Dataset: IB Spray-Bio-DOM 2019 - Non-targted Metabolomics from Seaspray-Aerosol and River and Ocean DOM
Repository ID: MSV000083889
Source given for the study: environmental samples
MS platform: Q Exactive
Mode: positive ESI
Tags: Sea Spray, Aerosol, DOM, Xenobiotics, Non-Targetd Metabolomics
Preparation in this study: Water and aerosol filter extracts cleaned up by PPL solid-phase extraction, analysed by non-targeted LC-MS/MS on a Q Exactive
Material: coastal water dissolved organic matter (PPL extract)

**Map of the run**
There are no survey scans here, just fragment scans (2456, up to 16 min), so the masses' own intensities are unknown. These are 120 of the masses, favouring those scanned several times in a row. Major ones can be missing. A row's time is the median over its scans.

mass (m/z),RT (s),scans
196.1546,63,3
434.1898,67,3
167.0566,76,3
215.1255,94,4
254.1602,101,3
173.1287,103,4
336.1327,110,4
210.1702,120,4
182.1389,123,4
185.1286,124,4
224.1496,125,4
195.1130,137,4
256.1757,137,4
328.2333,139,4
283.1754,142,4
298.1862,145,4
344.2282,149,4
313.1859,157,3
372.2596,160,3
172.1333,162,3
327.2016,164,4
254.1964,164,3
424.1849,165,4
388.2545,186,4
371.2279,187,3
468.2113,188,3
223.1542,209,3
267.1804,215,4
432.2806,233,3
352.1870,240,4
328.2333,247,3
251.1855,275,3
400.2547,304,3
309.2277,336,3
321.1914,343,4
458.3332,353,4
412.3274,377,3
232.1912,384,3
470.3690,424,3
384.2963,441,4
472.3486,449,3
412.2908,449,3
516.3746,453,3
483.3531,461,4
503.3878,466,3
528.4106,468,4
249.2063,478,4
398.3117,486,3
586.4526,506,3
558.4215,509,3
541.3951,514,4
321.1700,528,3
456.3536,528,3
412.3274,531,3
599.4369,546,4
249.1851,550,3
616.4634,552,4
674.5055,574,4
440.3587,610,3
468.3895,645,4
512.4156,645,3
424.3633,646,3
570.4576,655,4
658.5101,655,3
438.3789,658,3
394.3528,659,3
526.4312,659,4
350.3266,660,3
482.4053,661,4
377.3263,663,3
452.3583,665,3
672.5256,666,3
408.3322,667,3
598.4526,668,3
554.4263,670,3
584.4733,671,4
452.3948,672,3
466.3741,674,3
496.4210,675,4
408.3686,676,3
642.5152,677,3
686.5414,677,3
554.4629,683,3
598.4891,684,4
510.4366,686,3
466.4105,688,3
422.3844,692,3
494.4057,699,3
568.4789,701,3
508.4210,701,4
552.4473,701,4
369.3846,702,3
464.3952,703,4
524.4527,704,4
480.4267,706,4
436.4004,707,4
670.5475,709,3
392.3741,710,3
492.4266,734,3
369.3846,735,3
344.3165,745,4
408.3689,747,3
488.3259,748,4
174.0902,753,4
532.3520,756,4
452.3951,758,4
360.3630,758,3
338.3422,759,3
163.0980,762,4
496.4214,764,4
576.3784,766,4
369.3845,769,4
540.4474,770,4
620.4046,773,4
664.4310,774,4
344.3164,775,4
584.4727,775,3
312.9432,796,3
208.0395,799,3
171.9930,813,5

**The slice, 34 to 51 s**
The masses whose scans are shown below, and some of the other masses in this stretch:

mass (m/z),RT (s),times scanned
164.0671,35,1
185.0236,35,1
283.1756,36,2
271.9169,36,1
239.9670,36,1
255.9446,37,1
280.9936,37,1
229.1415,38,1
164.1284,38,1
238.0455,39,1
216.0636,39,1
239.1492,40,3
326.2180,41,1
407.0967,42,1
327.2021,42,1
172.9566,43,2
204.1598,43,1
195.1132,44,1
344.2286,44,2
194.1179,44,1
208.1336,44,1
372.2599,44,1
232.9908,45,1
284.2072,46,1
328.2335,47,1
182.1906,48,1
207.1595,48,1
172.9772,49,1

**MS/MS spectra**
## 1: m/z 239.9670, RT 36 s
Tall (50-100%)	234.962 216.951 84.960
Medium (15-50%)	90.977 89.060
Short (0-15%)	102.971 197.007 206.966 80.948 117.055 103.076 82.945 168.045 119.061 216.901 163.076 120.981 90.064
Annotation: Reads as calcium adduct ion (CaC3H6NO9+).

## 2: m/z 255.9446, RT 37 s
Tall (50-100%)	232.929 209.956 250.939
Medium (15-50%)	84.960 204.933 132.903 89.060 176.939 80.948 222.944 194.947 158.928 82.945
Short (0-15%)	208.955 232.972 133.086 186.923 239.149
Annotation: Likely inorganic or metal-containing ion.

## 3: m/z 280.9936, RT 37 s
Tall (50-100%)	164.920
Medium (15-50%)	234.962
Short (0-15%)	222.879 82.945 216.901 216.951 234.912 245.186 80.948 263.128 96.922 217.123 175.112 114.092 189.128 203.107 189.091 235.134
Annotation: Likely inorganic or metal-containing ion. This scan alone may not settle the call.

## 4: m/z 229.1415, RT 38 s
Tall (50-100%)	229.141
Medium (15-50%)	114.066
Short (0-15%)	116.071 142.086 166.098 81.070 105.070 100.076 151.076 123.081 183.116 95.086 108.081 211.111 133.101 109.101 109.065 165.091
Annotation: Fragments with one fitting formula: 114.066 C4H8N3O+, 108.081 C7H10N+, 95.086 C7H11+. No confident formula. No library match.

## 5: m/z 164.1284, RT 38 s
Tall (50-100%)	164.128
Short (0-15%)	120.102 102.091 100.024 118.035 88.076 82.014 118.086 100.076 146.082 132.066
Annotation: [M]+ of C7H18NO3, probably tris(2-hydroxyethyl)-methylazanium, C[N+](CCO)(CCO)CCO. Class: Organonitrogen compounds.
Peak formulas, by exact mass: m/z 164.128 precursor; m/z 120.102 C5H14NO2+ (loss of C2H4O); m/z 118.086 C5H12NO2+ (loss of C2H6O); m/z 102.091 C5H12NO+ (loss of C2H6O2); m/z 100.076 C5H10NO+; m/z 88.076 C4H10NO+ (loss of C3H8O2)
Possible structures for C7H18NO3 [M]+ (probability): 72% tris(2-hydroxyethyl)-methylazanium, C[N+](CCO)(CCO)CCO; 28% not listed

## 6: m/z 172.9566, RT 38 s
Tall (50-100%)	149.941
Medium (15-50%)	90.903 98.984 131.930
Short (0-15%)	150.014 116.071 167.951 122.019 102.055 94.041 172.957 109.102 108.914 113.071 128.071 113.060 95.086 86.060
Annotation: Likely inorganic or metal-containing ion.

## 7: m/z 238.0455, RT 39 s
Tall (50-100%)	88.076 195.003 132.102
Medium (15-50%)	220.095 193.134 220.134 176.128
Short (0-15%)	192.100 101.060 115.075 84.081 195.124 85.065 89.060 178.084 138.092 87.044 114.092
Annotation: Tentatively glycerol-3-phosphoethanolamine, NCCOP(=O)(O)OCC(O)CO (C5H14NO6P, [M+Na]+).
Peak formulas, by exact mass: m/z 195.003 C3H9NaO6P+ (loss of C2H5N); m/z 101.060 C5H9O2+; m/z 89.060 C4H9O2+; m/z 88.076 C4H10NO+; m/z 87.044 C4H7O2+; m/z 85.065 C5H9O+; m/z 84.081 C5H10N+
Possible structures for C5H14NO6P [M+Na]+ (probability): 63% glycerol-3-phosphoethanolamine, NCCOP(=O)(O)OCC(O)CO; 37% not listed

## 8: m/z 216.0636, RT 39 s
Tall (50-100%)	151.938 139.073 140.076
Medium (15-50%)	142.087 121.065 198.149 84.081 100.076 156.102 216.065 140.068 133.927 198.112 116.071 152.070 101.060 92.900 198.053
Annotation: Appears at about the same time as scan 7, and together they fit one molecule, C5H14NO6P, as [M+Na]+ there and [M+H]+ here. That would make the ion C5H15NO6P+.

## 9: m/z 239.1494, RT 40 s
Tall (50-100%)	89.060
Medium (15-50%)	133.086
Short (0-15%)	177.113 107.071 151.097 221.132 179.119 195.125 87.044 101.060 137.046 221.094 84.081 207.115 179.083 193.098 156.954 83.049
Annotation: Fragments with one fitting formula: 89.060 C4H9O2+. Ranked ion formulas (unconfirmed): C10H23O6+, score 0.58. The first would be C10H22O6 as [M+H]+. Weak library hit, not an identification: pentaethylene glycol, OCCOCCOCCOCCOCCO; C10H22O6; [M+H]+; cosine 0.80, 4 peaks.

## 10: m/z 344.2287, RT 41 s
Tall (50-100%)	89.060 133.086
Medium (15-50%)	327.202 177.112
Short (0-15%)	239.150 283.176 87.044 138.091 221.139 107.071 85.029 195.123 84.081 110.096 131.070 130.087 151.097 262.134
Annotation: [M+NH4]+ of C14H30O8: heptaethylene glycol, OCCOCCOCCOCCOCCOCCOCCO, or an isomer much like it.
Peak formulas, by exact mass: m/z 327.202 C14H31O8+ (loss of NH3); m/z 177.112 C8H17O4+; m/z 89.060 C4H9O2+
Possible structures for C14H30O8 [M+NH4]+ (probability): 48% heptaethylene glycol, OCCOCCOCCOCCOCCOCCOCCO; 52% not listed

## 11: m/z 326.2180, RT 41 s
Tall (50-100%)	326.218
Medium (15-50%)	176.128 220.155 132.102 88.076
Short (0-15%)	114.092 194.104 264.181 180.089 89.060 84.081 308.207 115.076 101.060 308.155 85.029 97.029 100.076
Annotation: Likely formula C14H31NO7 ([M+H]+, ion C14H32NO7+).
Peak formulas, by exact mass: m/z 326.218 precursor; m/z 308.207 C14H30NO6+ (loss of H2O); m/z 264.181 C12H26NO5+ (loss of C2H6O2); m/z 220.155 C10H22NO4+; m/z 176.128 C8H18NO3+; m/z 132.102 C6H14NO2+; m/z 115.076 C6H11O2+; m/z 114.092 C6H12NO+; m/z 101.060 C5H9O2+; m/z 100.076 C5H10NO+; m/z 97.029 C5H5O2+; m/z 89.060 C4H9O2+; m/z 88.076 C4H10NO+; m/z 85.029 C4H5O2+; m/z 84.081 C5H10N+

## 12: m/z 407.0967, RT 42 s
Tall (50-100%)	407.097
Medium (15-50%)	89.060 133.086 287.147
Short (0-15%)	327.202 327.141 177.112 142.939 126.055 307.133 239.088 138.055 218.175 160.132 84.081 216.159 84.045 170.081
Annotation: Mass differences fit SO3 to 327.141. Fragments with one fitting formula: 138.055 C7H8NO2+, 126.055 C6H8NO2+, 89.060 C4H9O2+. No confident formula. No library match.

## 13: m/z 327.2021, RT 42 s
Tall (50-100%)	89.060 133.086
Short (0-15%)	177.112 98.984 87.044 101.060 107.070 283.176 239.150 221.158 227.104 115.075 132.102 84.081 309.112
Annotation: Elutes with scan 10, and together they fit one molecule, C14H30O8, as [M+NH4]+ there and [M+H]+ here. [M+H]+ of C14H30O8: heptaethylene glycol, OCCOCCOCCOCCOCCOCCOCCO.
Peak formulas, by exact mass: m/z 177.112 C8H17O4+ from *CCOCCOCCOCCO; m/z 89.060 C4H9O2+ from *CCOCCO
Possible structures for C14H30O8 [M+H]+ (probability): 98% heptaethylene glycol, OCCOCCOCCOCCOCCOCCOCCO; 2% not listed

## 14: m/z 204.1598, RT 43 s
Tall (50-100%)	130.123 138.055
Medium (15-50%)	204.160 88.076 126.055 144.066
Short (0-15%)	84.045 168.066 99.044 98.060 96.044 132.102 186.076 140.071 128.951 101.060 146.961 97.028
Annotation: Likely formula C10H21NO3 ([M+H]+, ion C10H22NO3+).
Peak formulas, by exact mass: m/z 204.160 precursor; m/z 132.102 C6H14NO2+ (loss of C4H8O); m/z 130.123 C7H16NO+ (loss of C3H6O2); m/z 99.044 C5H7O2+; m/z 98.060 C5H8NO+; m/z 96.044 C5H6NO+; m/z 88.076 C4H10NO+; m/z 84.045 C4H6NO+

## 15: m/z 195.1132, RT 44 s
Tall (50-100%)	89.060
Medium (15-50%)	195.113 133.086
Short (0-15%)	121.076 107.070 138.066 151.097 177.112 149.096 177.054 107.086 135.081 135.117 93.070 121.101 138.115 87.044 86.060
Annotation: Likely formula C10H14N2O2 ([M+H]+, ion C10H15N2O2+).
Peak formulas, by exact mass: m/z 195.113 precursor; m/z 121.076 C7H9N2+ (loss of C3H6O2)
Possible structures for C10H14N2O2 [M+H]+ (probability): 6% O=C1C2CCCN2C(=O)C2CCCN12; 4% Laccarin, CC(O)=C1C(O)=NC2C1=NCCC2C; 90% not listed

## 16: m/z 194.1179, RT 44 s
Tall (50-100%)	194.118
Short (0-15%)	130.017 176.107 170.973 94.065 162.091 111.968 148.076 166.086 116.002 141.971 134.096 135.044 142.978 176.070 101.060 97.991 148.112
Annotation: Composition C11H16NO2+; not identified further.
Peak formulas, by exact mass: m/z 194.118 precursor; m/z 176.107 C11H14NO+ (loss of H2O); m/z 166.086 C9H12NO2+ (loss of C2H4); m/z 162.091 C10H12NO+ (loss of CH4O); m/z 148.112 C10H14N+ (loss of CH2O2); m/z 148.076 C9H10NO+ (loss of C2H6O); m/z 135.044 C8H7O2+ (loss of C3H9N); m/z 134.096 C9H12N+ (loss of C2H4O2); m/z 101.060 C5H9O2+ (loss of C6H7N); m/z 94.065 C6H8N+

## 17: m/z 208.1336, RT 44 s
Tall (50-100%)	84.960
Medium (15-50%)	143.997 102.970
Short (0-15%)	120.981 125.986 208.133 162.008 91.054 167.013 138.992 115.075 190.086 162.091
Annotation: Composition C12H18NO2+; not identified further. This scan alone may not settle the call. Much of the strong signal is not assigned to this ion.

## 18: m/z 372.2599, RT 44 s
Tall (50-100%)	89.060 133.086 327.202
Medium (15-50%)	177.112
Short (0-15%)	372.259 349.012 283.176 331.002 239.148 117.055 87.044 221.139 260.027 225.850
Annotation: Likely formula C16H34O8 ([M+NH4]+, ion C16H38NO8+).
Peak formulas, by exact mass: m/z 372.259 precursor; m/z 327.202 C14H31O8+ (loss of C2H7N); m/z 283.176 C12H27O7+ (loss of C4H11NO); m/z 177.112 C8H17O4+; m/z 117.055 C5H9O3+; m/z 89.060 C4H9O2+; m/z 87.044 C4H7O2+
Possible structures for C16H34O8 [M+NH4]+ (probability): 20% CCOCCOCCOCCOCCOCCOCCOCCO; 80% not listed

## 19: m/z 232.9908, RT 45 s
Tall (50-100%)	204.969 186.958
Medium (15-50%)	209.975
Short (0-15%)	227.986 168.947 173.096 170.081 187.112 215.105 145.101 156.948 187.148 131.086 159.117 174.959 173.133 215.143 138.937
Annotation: Likely inorganic or metal-containing ion.

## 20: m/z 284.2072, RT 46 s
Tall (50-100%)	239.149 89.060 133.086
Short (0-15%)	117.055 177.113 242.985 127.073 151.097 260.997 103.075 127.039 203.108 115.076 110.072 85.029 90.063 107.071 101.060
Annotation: Tentatively 3,6,9,12,15-Pentaoxaheptadecan-1-ol, CCOCCOCCOCCOCCOCCO (C12H26O6, [M+NH4]+). Class: Organooxygen compounds.
Peak formulas, by exact mass: m/z 239.149 C10H23O6+ (loss of C2H7N); m/z 151.097 C6H15O4+; m/z 127.039 C6H7O3+; m/z 117.055 C5H9O3+; m/z 115.076 C6H11O2+; m/z 103.075 C5H11O2+; m/z 89.060 C4H9O2+
Possible structures for C12H26O6 [M+NH4]+ (probability): 52% 3,6,9,12,15-Pentaoxaheptadecan-1-ol, CCOCCOCCOCCOCCOCCO; 48% not listed

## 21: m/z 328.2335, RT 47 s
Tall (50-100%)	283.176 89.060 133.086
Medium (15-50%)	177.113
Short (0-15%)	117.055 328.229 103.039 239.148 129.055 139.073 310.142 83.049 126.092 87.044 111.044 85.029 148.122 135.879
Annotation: Tentatively CCOCCOCCOCCOCCOCCOCCO (C14H30O7, [M+NH4]+).
Peak formulas, by exact mass: m/z 283.176 C12H27O7+ (loss of C2H7N); m/z 177.113 C8H17O4+; m/z 129.055 C6H9O3+; m/z 117.055 C5H9O3+; m/z 103.039 C4H7O3+; m/z 89.060 C4H9O2+; m/z 87.044 C4H7O2+; m/z 83.049 C5H7O+
Possible structures for C14H30O7 [M+NH4]+ (probability): 61% CCOCCOCCOCCOCCOCCOCCO; 39% not listed

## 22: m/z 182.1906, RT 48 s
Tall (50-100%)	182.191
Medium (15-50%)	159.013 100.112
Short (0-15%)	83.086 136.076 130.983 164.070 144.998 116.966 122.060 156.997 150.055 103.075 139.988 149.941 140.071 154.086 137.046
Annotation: Ion formula probably C12H24N+.

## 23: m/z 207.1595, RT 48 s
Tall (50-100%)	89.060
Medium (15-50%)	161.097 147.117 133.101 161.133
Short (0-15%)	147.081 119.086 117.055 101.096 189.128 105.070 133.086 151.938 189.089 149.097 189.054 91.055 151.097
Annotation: Tentatively Triethylene glycol monobutyl ether, CCCCOCCOCCOCCO (C10H22O4, [M+H]+).
Peak formulas, by exact mass: m/z 151.097 C6H15O4+ (loss of C4H8); m/z 119.086 C9H11+; m/z 105.070 C8H9+; m/z 101.096 C6H13O+; m/z 91.055 C7H7+; m/z 89.060 C4H9O2+
Possible structures for C10H22O4 [M+H]+ (probability): 53% Triethylene glycol monobutyl ether, CCCCOCCOCCOCCO; 47% not listed

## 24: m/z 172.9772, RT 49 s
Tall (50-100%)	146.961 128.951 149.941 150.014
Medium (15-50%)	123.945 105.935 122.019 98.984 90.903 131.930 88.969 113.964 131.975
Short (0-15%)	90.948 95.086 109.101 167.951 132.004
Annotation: Likely inorganic or metal-containing ion.

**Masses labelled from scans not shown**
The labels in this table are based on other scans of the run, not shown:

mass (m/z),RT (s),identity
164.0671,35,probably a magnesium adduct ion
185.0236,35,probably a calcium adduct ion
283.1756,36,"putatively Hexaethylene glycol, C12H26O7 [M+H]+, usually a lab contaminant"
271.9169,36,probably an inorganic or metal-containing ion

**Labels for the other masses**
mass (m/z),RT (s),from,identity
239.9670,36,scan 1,probably a calcium adduct ion
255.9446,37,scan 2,probably an inorganic or metal-containing ion
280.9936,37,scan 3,probably an inorganic or metal-containing ion
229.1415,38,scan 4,unknown
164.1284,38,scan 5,"likely tris(2-hydroxyethyl)-methylazanium, C7H18NO3 [M]+, usually a lab contaminant"
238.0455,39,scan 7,"tentatively glycerol-3-phosphoethanolamine, C5H14NO6P [M+Na]+"
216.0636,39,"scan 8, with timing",probably [M+H]+ of the molecule that gives 238.0455 (tentatively glycerol-3-phosphoethanolamine)
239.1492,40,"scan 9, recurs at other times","unknown (perhaps background, or a peak's tail)"
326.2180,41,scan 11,probably C14H31NO7 [M+H]+
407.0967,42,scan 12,unknown
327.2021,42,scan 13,"heptaethylene glycol, C14H30O8 [M+H]+, usually a lab contaminant"
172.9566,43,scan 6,probably an inorganic or metal-containing ion
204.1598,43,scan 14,probably C10H21NO3 [M+H]+
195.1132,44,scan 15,probably C10H14N2O2 [M+H]+
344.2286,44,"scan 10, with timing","probably [M+NH4]+ of the molecule that gives 327.2021 (heptaethylene glycol), usually a lab contaminant"
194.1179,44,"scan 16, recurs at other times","C11H16NO2+ (perhaps background, or a peak's tail)"
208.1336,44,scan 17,probably C12H18NO2+ (the spectrum may be mixed)
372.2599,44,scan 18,probably C16H34O8 [M+NH4]+
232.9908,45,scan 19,probably an inorganic or metal-containing ion
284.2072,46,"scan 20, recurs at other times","tentatively 3,6,9,12,15-Pentaoxaheptadecan-1-ol, C12H26O6 [M+NH4]+, usually a lab contaminant (perhaps background, or a peak's tail)"
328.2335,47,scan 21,"tentatively CCOCCOCCOCCOCCOCCOCCO, C14H30O7 [M+NH4]+, usually a lab contaminant"
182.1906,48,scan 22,tentatively C12H24N+
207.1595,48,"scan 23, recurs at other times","tentatively Triethylene glycol monobutyl ether, C10H22O4 [M+H]+, usually a lab contaminant (perhaps background, or a peak's tail)"
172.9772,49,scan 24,probably an inorganic or metal-containing ion

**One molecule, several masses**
- At 39 s, 2 masses probably come from one molecule, tentatively glycerol-3-phosphoethanolamine (C5H14NO6P): 238.0455 [M+Na]+ and 216.0636 [M+H]+.
- At 42 s, 2 masses probably come from one molecule, heptaethylene glycol (C14H30O8), usually a lab contaminant: 327.2021 [M+H]+ and 344.2286 [M+NH4]+.